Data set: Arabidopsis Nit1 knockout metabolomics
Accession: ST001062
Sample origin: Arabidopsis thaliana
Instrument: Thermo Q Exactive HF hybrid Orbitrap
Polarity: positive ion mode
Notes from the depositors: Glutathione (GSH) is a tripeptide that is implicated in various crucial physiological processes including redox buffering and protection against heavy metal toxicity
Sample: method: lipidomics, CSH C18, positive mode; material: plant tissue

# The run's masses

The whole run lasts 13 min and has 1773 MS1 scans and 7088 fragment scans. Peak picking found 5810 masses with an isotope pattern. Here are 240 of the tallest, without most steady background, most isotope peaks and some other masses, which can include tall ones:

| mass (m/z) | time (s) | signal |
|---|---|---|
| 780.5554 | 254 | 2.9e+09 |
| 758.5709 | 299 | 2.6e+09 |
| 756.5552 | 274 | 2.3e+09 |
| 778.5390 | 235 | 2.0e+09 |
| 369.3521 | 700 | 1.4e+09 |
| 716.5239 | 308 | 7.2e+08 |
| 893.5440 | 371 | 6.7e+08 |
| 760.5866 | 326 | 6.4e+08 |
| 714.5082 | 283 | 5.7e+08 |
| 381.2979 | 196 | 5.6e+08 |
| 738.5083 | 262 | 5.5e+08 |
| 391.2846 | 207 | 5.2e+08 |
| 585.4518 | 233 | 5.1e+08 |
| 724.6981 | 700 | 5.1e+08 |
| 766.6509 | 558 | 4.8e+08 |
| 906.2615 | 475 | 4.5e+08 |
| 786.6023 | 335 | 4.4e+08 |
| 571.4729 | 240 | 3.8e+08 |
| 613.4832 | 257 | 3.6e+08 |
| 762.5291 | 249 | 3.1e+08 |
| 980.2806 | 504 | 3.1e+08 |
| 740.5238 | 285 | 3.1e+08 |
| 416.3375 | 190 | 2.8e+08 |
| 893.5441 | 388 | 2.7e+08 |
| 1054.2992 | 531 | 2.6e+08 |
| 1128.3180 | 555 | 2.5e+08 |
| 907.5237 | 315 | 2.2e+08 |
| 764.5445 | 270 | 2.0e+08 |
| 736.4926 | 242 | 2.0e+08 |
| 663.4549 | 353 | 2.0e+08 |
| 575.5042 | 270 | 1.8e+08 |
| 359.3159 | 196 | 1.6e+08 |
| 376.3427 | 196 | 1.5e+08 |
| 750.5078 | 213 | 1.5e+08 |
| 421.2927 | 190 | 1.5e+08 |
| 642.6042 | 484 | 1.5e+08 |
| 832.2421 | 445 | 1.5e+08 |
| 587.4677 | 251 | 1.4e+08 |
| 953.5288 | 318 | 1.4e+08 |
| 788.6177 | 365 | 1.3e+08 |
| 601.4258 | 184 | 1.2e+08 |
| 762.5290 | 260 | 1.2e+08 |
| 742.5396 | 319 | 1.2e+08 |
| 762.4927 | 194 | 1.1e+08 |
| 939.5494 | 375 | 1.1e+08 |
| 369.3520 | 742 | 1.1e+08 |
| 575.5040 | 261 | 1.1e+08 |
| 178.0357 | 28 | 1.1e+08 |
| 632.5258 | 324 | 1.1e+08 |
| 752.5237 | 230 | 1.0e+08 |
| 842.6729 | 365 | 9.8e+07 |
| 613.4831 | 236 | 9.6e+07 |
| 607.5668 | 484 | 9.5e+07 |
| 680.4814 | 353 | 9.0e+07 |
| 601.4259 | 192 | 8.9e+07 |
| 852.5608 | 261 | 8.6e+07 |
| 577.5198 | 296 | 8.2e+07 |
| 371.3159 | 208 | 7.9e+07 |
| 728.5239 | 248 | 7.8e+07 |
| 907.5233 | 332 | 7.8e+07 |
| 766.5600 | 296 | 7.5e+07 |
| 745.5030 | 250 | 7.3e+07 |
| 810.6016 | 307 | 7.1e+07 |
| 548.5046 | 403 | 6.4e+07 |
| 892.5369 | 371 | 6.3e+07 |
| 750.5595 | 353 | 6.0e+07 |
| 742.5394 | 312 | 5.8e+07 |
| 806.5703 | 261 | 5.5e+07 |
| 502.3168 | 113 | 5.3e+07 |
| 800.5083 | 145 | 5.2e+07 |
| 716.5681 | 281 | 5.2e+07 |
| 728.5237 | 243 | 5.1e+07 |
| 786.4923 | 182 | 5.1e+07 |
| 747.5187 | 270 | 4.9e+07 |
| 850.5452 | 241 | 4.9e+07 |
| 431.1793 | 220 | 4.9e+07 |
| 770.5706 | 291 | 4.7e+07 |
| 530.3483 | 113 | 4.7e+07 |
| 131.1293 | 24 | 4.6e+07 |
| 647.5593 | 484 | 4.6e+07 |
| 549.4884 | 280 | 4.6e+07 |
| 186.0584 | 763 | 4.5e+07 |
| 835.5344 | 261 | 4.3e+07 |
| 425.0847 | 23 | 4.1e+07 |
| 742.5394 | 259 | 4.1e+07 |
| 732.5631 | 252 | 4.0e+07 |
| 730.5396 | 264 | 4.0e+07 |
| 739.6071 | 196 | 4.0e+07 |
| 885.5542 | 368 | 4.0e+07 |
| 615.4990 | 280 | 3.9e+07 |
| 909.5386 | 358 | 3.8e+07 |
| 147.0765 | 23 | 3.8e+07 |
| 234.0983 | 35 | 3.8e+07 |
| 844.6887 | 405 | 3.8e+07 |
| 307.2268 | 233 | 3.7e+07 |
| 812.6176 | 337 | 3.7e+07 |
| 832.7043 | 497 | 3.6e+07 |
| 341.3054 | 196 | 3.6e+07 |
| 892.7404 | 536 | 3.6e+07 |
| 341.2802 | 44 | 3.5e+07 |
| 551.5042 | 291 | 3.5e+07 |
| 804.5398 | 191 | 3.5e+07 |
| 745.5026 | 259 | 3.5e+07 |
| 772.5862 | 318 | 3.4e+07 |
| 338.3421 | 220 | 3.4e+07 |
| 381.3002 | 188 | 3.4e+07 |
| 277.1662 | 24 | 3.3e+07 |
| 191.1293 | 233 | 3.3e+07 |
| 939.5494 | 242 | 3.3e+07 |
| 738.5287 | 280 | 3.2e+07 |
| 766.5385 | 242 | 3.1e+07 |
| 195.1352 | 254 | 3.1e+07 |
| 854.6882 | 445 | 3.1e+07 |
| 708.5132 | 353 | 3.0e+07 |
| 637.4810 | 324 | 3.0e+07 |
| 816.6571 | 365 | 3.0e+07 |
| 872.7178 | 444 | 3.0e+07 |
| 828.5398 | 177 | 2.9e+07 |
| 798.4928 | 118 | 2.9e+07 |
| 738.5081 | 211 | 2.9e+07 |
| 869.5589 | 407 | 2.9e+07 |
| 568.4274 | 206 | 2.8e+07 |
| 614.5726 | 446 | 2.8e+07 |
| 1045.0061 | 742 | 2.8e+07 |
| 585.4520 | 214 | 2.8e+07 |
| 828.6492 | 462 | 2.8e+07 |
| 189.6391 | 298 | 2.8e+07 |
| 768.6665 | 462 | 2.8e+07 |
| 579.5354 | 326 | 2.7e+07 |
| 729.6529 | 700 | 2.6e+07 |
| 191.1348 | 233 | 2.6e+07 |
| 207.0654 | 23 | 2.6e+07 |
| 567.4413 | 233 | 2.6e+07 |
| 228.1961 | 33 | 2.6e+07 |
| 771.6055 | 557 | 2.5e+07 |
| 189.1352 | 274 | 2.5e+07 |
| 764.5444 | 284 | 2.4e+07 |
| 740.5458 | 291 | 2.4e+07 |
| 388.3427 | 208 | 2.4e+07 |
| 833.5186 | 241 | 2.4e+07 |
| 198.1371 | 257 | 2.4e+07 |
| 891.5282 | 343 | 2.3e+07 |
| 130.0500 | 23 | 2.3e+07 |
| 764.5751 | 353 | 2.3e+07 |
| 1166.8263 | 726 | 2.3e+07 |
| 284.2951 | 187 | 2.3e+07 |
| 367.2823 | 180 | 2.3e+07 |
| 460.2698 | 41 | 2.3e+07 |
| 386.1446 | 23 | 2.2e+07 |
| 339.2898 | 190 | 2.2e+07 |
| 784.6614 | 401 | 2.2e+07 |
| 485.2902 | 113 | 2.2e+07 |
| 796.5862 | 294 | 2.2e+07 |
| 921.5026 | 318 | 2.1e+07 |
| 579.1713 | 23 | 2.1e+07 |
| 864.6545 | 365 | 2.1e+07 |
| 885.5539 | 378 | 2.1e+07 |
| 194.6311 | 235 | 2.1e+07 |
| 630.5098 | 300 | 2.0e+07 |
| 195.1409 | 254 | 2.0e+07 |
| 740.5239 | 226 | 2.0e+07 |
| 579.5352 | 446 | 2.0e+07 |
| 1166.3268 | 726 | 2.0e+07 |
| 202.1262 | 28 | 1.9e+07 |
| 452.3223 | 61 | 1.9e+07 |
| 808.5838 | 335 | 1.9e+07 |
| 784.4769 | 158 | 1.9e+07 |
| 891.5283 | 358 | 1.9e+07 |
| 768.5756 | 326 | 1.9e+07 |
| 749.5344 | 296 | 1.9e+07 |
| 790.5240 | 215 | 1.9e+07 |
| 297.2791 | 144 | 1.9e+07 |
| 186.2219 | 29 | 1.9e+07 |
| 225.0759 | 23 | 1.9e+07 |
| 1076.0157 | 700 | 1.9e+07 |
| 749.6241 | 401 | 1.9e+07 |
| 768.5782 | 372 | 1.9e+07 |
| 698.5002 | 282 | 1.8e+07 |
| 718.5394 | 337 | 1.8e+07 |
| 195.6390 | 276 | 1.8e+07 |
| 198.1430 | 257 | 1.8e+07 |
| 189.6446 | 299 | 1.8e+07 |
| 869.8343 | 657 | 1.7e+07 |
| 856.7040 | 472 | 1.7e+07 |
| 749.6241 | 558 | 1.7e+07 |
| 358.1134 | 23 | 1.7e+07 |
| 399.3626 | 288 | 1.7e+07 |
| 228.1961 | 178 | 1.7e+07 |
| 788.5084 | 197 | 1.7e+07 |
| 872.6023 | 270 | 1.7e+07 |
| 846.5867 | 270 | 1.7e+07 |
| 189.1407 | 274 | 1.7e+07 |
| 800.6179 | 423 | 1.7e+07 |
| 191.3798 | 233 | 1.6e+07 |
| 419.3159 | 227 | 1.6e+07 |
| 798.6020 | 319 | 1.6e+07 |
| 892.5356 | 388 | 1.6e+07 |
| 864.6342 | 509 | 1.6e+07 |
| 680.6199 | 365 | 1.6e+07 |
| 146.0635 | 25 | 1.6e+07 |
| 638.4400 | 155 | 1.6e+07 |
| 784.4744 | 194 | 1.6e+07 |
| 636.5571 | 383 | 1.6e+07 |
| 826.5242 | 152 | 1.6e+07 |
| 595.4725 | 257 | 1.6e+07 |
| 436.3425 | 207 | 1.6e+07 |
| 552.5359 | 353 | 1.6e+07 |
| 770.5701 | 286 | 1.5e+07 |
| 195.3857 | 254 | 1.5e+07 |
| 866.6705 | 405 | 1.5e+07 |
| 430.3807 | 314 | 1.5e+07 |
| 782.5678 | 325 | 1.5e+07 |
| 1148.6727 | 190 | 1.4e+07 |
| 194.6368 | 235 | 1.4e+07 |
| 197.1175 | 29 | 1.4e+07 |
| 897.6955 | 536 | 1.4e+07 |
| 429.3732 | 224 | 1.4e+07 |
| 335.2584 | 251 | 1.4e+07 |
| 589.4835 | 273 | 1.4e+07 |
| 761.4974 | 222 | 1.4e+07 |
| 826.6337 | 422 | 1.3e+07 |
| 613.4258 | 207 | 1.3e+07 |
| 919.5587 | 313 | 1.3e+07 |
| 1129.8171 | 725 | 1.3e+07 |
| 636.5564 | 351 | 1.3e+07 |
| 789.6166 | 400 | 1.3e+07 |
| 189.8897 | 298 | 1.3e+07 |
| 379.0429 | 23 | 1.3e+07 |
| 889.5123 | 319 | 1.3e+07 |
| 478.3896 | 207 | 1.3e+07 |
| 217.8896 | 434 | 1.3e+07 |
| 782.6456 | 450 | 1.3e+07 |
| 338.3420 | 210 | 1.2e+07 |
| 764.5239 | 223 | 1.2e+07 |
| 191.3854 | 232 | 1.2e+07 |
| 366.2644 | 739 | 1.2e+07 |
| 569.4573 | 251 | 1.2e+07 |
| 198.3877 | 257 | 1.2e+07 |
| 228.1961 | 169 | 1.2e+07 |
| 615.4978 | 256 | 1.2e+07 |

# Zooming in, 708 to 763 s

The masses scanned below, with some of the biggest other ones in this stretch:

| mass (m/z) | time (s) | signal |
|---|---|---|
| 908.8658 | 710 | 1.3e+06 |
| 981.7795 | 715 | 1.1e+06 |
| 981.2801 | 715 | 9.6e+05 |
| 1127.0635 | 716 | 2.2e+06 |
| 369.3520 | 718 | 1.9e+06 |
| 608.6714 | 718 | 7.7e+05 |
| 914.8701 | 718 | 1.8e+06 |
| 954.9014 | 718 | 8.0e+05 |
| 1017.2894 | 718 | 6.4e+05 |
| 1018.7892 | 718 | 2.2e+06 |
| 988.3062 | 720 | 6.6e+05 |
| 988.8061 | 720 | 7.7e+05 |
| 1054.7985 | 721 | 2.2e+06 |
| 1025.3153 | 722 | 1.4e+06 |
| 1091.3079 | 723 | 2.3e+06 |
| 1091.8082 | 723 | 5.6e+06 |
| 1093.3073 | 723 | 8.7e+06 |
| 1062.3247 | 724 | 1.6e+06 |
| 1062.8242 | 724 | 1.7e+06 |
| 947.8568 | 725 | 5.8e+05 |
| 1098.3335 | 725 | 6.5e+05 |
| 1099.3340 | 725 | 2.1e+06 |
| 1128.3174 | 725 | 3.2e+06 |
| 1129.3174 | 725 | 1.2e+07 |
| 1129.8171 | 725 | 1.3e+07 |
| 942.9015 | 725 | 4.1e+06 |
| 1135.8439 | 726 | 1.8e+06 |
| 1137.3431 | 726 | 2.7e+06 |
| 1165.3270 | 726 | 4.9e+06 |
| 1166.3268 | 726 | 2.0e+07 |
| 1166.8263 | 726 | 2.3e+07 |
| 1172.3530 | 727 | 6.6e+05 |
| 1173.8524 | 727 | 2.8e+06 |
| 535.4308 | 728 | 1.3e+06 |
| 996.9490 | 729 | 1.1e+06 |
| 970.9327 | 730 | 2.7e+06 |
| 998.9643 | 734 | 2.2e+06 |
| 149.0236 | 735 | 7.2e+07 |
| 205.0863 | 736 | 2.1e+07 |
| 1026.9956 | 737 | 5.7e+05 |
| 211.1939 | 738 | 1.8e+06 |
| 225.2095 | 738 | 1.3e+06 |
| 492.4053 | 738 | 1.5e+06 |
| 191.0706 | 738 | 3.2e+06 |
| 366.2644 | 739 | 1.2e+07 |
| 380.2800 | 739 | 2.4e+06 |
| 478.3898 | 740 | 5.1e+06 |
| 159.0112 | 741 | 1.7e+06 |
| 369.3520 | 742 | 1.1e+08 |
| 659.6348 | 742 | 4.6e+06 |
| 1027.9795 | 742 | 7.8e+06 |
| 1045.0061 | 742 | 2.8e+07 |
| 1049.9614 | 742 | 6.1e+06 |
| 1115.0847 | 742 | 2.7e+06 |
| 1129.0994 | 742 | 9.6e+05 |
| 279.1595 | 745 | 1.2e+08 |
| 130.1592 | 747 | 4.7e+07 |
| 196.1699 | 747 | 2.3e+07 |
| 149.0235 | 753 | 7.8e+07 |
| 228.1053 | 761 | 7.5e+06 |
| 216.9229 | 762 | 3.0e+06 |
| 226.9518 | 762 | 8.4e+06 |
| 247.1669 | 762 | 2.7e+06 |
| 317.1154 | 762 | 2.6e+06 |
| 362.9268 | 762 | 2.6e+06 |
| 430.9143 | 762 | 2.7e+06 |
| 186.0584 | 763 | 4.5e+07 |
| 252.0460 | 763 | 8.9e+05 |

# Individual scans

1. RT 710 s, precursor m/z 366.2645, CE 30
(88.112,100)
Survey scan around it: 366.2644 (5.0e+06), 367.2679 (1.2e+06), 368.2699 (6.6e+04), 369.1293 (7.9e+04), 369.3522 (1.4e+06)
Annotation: The ion is C21H36NO4+.
Fragment ions:
  m/z 88.112 C5H14N+

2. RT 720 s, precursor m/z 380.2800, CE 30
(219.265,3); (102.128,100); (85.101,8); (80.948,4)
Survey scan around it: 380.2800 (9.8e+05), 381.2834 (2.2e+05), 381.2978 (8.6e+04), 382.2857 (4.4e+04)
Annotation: The ion is C22H38NO4+.
Fragment ions:
  m/z 102.128 C6H16N+
  m/z 85.101 C6H13+

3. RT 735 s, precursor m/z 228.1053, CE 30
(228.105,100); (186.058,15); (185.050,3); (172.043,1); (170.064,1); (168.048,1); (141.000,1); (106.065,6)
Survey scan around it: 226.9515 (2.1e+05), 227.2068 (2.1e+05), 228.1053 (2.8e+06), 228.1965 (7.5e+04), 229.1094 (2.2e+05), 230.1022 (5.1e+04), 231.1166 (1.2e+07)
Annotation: Neutral losses: C3H6 to 186.058. Ranked ion formulas (unconfirmed): C11H18NO2S+ 0.89. If right, neutral C11H17NO2S, [M+H]+. Under C11H18NO2S+: fragments: 186.058 C8H12NO2S+, 172.043 C7H10NO2S+, 170.064 C8H12NOS+, 168.048 C8H10NOS+, 141.000 C6H5O2S+, 106.065 C7H8N+. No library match.

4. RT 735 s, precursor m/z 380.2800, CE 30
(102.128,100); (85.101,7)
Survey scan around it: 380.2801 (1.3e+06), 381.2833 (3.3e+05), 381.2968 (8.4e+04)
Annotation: Tentative composition C22H38NO4+.
Fragment ions:
  m/z 102.128 C6H16N+
  m/z 85.101 C6H13+

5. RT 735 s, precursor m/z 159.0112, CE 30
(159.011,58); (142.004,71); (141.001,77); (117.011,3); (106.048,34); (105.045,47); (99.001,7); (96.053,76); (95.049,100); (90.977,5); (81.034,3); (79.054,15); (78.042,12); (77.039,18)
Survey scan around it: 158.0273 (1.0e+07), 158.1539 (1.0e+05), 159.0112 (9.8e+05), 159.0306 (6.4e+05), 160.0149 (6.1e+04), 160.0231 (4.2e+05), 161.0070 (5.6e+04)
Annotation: Benzenesulfonic acid, O=S(=O)(O)c1ccccc1; C6H6O3S, [M+H]+. No standard was run.

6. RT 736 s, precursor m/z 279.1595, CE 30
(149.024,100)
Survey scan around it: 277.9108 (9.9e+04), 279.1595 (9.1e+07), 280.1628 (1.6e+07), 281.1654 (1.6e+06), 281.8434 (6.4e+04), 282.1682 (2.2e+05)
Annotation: Tentatively Dibutyl phthalate, CCCCOC(=O)c1ccccc1C(=O)OCCCC or a related isomer (C16H22O4, [M+H]+).
Fragment ions:
  m/z 149.024 C8H5O3+ loss of C8H18O
Candidates for C16H22O4 [M+H]+, with the chance of each:
  Dibutyl phthalate, CCCCOC(=O)c1ccccc1C(=O)OCCCC 0.47
  Diisobutyl phthalate, CC(C)COC(=O)c1ccccc1C(=O)OCC(C)C 0.06
  Octyl hydrogen phthalate, CCCCCCCCOC(=O)c1ccccc1C(=O)O 0.05
  not listed 0.42

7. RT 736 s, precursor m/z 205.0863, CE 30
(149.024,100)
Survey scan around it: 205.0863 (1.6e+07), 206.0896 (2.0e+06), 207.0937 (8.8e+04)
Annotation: The ion is C12H13O3+.
Fragment ions:
  m/z 149.024 C8H5O3+ loss of C4H8

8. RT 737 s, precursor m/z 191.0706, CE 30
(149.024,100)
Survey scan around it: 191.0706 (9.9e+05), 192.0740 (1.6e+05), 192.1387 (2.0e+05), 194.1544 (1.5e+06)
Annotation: The ion is C11H11O3+.
Fragment ions:
  m/z 149.024 C8H5O3+ loss of C3H6
Candidates for C11H12O4 [M+H-H2O]+, with the chance of each:
  2-propoxycarbonylbenzoic acid, CCCOC(=O)c1ccccc1C(=O)O 0.40
  not listed 0.60

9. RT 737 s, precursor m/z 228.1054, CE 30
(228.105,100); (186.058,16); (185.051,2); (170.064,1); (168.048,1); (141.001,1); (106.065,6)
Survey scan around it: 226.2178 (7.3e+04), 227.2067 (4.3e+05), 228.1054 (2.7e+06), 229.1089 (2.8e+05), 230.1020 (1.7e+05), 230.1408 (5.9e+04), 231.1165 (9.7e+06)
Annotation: Level 4: C11H17NO2S | [M+H]+.
Fragment ions:
  m/z 228.105 C11H18NO2S+ (precursor)
  m/z 186.058 C8H12NO2S+ loss of C3H6
  m/z 185.051 C8H11NO2S+•
  m/z 170.064 C8H12NOS+ loss of C3H6O
  m/z 168.048 C8H10NOS+ loss of C3H8O
  m/z 141.001 C6H5O2S+ loss of C5H13N
  m/z 106.065 C7H8N+ loss of C4H10O2S

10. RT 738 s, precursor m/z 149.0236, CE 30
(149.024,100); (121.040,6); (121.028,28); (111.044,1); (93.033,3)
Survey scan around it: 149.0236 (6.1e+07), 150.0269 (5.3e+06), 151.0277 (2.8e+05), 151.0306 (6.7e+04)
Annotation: The ion is C8H5O3+.
Fragment ions:
  m/z 149.024 C8H5O3+ (precursor)
  m/z 121.028 C7H5O2+ loss of CO
  m/z 93.033 C6H5O+ loss of C2O2

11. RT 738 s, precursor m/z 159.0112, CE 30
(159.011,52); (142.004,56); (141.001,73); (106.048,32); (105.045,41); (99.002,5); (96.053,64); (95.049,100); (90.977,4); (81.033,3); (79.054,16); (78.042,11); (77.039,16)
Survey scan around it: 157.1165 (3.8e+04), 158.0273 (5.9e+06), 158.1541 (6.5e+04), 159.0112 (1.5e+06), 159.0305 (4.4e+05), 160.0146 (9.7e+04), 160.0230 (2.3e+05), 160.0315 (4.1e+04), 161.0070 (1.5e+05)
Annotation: Benzenesulfonic acid, O=S(=O)(O)c1ccccc1; C6H6O3S, [M+H]+. No standard was run. Likely class: Benzene and substituted derivatives.
Fragment ions:
  m/z 159.011 C6H7O3S+ (precursor)
  m/z 141.001 C6H5O2S+ loss of H2O
  m/z 95.049 C6H7O+ loss of O2S
  m/z 79.054 C6H7+ loss of SO3
  m/z 77.039 C6H5+ phenyl
Candidates for C6H6O3S [M+H]+, with the chance of each:
  Benzenesulfonic acid, O=S(=O)(O)c1ccccc1 0.96
  not listed 0.04

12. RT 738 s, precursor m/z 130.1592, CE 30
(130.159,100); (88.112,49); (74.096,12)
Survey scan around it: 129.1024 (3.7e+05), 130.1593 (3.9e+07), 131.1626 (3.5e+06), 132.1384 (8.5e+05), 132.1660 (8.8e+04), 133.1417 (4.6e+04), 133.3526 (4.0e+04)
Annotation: The ion is C8H20N+. Likely class: Organonitrogen compounds.
Fragment ions:
  m/z 130.159 C8H20N+ (precursor)
  m/z 88.112 C5H14N+ loss of C3H6
  m/z 74.096 C4H12N+ loss of C4H8

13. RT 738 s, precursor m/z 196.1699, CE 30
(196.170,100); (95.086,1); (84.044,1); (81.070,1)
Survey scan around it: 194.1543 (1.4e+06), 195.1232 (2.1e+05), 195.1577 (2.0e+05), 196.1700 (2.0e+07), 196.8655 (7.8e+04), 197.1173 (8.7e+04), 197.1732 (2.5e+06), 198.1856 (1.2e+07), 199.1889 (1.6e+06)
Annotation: The ion is C12H22NO+.
Fragment ions:
  m/z 196.170 C12H22NO+ (precursor)
  m/z 95.086 C7H11+ loss of C5H11NO
  m/z 84.044 C4H6NO+ loss of C8H16
  m/z 81.070 C6H9+ loss of C6H13NO

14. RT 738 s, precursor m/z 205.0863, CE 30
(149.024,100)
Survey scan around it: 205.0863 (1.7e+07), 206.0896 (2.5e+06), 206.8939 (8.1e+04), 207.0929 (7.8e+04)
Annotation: The ion is C12H13O3+.
Fragment ions:
  m/z 149.024 C8H5O3+ loss of C4H8
Candidates, with the chance of each:
  Monobutyl phthalate, CCCCOC(=O)c1ccccc1C(=O)O as [M+H-H2O]+ 0.10
  4-acetyl-2-prop-2-enoxybenzaldehyde, C=CCOc1cc(C(C)=O)ccc1C=O as [M+H]+ 0.03
  not listed 0.87

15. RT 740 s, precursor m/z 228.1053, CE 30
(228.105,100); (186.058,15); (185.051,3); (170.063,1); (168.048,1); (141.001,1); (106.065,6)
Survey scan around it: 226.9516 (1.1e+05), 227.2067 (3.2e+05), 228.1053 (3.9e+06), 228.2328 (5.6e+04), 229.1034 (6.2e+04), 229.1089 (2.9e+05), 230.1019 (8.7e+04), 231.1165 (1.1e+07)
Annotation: C11H18NO2S+ fits the precursor's mass; [M+H]+ of C11H17NO2S. Structure not assigned.
Fragment ions:
  m/z 228.105 C11H18NO2S+ (precursor)
  m/z 186.058 C8H12NO2S+ loss of C3H6
  m/z 185.051 C8H11NO2S+•
  m/z 170.063 C8H12NOS+ loss of C3H6O
  m/z 168.048 C8H10NOS+ loss of C3H8O
  m/z 141.001 C6H5O2S+ loss of C5H13N
  m/z 106.065 C7H8N+ loss of C4H10O2S

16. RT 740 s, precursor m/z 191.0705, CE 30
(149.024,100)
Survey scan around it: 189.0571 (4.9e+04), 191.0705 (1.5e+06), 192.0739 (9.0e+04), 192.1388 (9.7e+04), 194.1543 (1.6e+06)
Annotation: The ion is C11H11O3+.
Fragment ions:
  m/z 149.024 C8H5O3+ loss of C3H6
Candidates for C11H12O4 [M+H-H2O]+, with the chance of each:
  2-propoxycarbonylbenzoic acid, CCCOC(=O)c1ccccc1C(=O)O 0.40
  not listed 0.60

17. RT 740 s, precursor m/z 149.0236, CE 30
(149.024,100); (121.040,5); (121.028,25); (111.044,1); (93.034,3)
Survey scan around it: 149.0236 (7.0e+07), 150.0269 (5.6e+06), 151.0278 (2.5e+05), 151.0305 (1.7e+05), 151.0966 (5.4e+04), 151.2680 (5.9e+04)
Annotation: The ion is C8H5O3+.
Fragment ions:
  m/z 149.024 C8H5O3+ (precursor)
  m/z 121.028 C7H5O2+ loss of CO
  m/z 93.034 C6H5O+ loss of C2O2

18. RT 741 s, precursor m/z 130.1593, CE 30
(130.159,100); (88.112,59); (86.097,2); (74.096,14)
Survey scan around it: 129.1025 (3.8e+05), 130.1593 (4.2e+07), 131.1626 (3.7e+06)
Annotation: The ion is C8H20N+. Likely class: Organonitrogen compounds.
Fragment ions:
  m/z 130.159 C8H20N+ (precursor)
  m/z 88.112 C5H14N+ loss of C3H6
  m/z 74.096 C4H12N+ loss of C4H8

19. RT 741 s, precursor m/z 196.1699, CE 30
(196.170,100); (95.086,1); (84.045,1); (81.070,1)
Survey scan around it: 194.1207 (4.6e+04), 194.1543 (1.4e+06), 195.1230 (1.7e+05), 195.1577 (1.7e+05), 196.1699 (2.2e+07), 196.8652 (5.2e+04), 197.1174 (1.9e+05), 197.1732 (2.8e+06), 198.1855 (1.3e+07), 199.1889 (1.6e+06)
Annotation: The ion is C12H22NO+.
Fragment ions:
  m/z 196.170 C12H22NO+ (precursor)
  m/z 95.086 C7H11+ loss of C5H11NO
  m/z 84.045 C4H6NO+ loss of C8H16
  m/z 81.070 C6H9+ loss of C6H13NO

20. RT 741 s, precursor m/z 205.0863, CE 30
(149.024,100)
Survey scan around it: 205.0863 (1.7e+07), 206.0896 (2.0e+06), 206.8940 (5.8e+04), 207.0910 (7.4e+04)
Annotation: The ion is C12H13O3+.
Fragment ions:
  m/z 149.024 C8H5O3+ loss of C4H8

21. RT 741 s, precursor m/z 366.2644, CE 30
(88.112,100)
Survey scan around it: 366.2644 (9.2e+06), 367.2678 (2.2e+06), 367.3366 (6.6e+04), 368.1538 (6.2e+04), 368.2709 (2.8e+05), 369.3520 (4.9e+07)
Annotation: The ion is C21H36NO4+.
Fragment ions:
  m/z 88.112 C5H14N+

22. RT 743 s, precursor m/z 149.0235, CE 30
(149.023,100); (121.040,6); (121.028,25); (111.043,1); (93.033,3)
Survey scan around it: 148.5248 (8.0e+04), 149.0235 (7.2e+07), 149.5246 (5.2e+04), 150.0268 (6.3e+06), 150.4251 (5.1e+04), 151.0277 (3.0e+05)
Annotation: The ion is C8H5O3+.
Fragment ions:
  m/z 149.023 C8H5O3+ (precursor)
  m/z 121.028 C7H5O2+ loss of CO
  m/z 93.033 C6H5O+ loss of C2O2

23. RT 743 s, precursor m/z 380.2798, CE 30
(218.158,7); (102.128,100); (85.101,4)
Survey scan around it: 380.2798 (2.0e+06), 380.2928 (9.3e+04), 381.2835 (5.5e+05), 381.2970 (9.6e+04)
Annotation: The ion is C22H38NO4+.
Fragment ions:
  m/z 102.128 C6H16N+

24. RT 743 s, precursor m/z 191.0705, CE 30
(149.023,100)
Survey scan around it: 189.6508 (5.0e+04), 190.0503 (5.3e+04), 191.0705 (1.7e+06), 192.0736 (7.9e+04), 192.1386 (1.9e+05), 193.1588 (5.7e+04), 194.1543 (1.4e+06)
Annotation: The ion is C11H11O3+.
Fragment ions:
  m/z 149.023 C8H5O3+ loss of C3H6
Candidates for C11H12O4 [M+H-H2O]+, with the chance of each:
  2-propoxycarbonylbenzoic acid, CCCOC(=O)c1ccccc1C(=O)O 0.40
  not listed 0.60

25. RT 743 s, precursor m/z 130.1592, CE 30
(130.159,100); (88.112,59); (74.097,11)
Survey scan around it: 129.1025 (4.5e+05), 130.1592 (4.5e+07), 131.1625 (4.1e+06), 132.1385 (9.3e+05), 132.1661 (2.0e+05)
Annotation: The ion is C8H20N+. Likely class: Organonitrogen compounds.
Fragment ions:
  m/z 130.159 C8H20N+ (precursor)
  m/z 88.112 C5H14N+ loss of C3H6
  m/z 74.097 C4H12N+ loss of C4H8

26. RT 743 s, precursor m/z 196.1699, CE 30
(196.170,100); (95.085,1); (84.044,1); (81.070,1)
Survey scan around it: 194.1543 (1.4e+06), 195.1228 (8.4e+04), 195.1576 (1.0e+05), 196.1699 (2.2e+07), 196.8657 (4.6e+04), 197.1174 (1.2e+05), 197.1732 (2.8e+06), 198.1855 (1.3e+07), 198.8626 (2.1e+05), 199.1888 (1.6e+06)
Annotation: The ion is C12H22NO+.
Fragment ions:
  m/z 196.170 C12H22NO+ (precursor)
  m/z 95.085 C7H11+ loss of C5H11NO
  m/z 84.044 C4H6NO+ loss of C8H16
  m/z 81.070 C6H9+ loss of C6H13NO

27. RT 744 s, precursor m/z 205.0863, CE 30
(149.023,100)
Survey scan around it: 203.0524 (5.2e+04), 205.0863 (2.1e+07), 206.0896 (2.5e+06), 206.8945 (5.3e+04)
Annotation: The ion is C12H13O3+.
Fragment ions:
  m/z 149.023 C8H5O3+ loss of C4H8

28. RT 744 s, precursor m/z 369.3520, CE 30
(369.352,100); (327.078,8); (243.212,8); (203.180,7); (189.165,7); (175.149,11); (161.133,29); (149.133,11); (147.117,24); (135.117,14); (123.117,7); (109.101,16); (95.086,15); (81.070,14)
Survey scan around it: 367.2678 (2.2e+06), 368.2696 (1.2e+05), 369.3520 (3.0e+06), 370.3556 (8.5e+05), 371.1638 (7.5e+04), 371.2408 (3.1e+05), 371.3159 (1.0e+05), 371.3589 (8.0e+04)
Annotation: The ion is C27H45+.
Fragment ions:
  m/z 369.352 C27H45+ (precursor)
  m/z 243.212 C18H27+ loss of C9H18
  m/z 203.180 C15H23+ loss of C12H22
  m/z 189.165 C14H21+ loss of C13H24
  m/z 175.149 C13H19+ loss of C14H26
  m/z 161.133 C12H17+
  m/z 149.133 C11H17+
  m/z 147.117 C11H15+
  m/z 135.117 C10H15+
  m/z 123.117 C9H15+
  m/z 109.101 C8H13+
  m/z 95.086 C7H11+
  m/z 81.070 C6H9+

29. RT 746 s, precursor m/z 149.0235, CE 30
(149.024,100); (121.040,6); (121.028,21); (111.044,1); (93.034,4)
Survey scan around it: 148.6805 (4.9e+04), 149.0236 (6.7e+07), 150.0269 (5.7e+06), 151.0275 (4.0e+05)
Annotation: The ion is C8H5O3+.
Fragment ions:
  m/z 149.024 C8H5O3+ (precursor)
  m/z 121.028 C7H5O2+ loss of CO
  m/z 93.034 C6H5O+ loss of C2O2

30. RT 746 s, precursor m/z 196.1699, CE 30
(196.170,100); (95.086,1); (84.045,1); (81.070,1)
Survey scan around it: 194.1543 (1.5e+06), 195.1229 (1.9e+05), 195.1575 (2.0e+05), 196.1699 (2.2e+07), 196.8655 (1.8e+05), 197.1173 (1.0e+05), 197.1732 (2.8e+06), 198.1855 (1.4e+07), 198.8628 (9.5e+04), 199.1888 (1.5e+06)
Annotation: The ion is C12H22NO+.
Fragment ions:
  m/z 196.170 C12H22NO+ (precursor)
  m/z 95.086 C7H11+ loss of C5H11NO
  m/z 84.045 C4H6NO+ loss of C8H16
  m/z 81.070 C6H9+ loss of C6H13NO

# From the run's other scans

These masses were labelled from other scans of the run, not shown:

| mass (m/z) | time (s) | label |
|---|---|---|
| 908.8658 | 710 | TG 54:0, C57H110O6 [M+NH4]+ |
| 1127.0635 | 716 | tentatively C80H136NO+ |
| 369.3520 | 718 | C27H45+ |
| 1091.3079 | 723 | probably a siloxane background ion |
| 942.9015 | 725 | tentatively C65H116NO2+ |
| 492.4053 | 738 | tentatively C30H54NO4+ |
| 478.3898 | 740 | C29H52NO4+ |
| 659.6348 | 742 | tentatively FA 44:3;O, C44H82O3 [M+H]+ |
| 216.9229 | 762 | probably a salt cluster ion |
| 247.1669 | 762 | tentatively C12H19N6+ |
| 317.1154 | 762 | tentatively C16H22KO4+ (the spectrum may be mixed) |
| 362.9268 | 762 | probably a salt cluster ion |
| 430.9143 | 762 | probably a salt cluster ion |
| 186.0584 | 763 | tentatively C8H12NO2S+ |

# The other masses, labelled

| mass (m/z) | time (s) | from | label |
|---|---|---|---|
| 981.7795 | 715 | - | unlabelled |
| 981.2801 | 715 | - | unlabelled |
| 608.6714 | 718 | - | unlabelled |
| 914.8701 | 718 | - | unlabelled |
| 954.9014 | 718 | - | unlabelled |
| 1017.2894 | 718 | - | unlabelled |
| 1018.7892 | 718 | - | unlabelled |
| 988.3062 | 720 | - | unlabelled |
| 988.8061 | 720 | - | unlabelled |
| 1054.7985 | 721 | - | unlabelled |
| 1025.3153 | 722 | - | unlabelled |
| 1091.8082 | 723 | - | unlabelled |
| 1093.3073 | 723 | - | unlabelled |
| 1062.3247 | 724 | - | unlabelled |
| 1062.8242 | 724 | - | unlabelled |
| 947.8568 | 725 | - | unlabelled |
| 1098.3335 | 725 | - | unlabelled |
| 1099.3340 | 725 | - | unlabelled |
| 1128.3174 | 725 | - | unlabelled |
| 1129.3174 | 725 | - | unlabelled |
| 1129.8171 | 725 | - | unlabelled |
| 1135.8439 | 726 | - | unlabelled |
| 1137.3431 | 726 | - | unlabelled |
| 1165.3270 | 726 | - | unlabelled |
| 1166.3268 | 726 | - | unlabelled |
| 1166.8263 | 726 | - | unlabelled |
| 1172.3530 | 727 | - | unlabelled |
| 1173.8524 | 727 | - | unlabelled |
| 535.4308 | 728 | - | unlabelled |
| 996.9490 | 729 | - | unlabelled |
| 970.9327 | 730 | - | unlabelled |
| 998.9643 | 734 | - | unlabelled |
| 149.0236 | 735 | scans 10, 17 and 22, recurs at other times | C8H5O3+ (perhaps background, or a peak's tail) |
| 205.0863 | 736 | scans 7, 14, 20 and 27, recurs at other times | C12H13O3+ (perhaps background, or a peak's tail) |
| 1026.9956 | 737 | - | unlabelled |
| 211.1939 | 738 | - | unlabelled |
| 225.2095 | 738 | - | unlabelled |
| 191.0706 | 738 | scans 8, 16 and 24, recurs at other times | C11H11O3+ (perhaps background, or a peak's tail) |
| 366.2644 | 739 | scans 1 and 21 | C21H36NO4+ |
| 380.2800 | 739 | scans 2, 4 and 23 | C22H38NO4+ |
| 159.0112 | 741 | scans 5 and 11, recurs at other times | likely Benzenesulfonic acid, C6H6O3S [M+H]+, usually a lab contaminant (perhaps background, or a peak's tail) |
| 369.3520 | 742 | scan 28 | C27H45+ |
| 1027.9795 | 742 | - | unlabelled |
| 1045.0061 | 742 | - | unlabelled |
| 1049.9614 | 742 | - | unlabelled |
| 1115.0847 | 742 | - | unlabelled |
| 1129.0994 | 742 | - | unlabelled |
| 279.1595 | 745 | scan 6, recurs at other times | tentatively Dibutyl phthalate or an isomer, C16H22O4 [M+H]+, usually a lab contaminant (perhaps background, or a peak's tail) |
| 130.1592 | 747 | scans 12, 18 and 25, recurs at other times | C8H20N+ (perhaps background, or a peak's tail) |
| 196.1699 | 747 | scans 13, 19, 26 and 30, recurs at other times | C12H22NO+ (perhaps background, or a peak's tail) |
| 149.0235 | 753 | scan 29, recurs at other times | C8H5O3+ (perhaps background, or a peak's tail) |
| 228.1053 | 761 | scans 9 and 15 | probably C11H17NO2S [M+H]+ |
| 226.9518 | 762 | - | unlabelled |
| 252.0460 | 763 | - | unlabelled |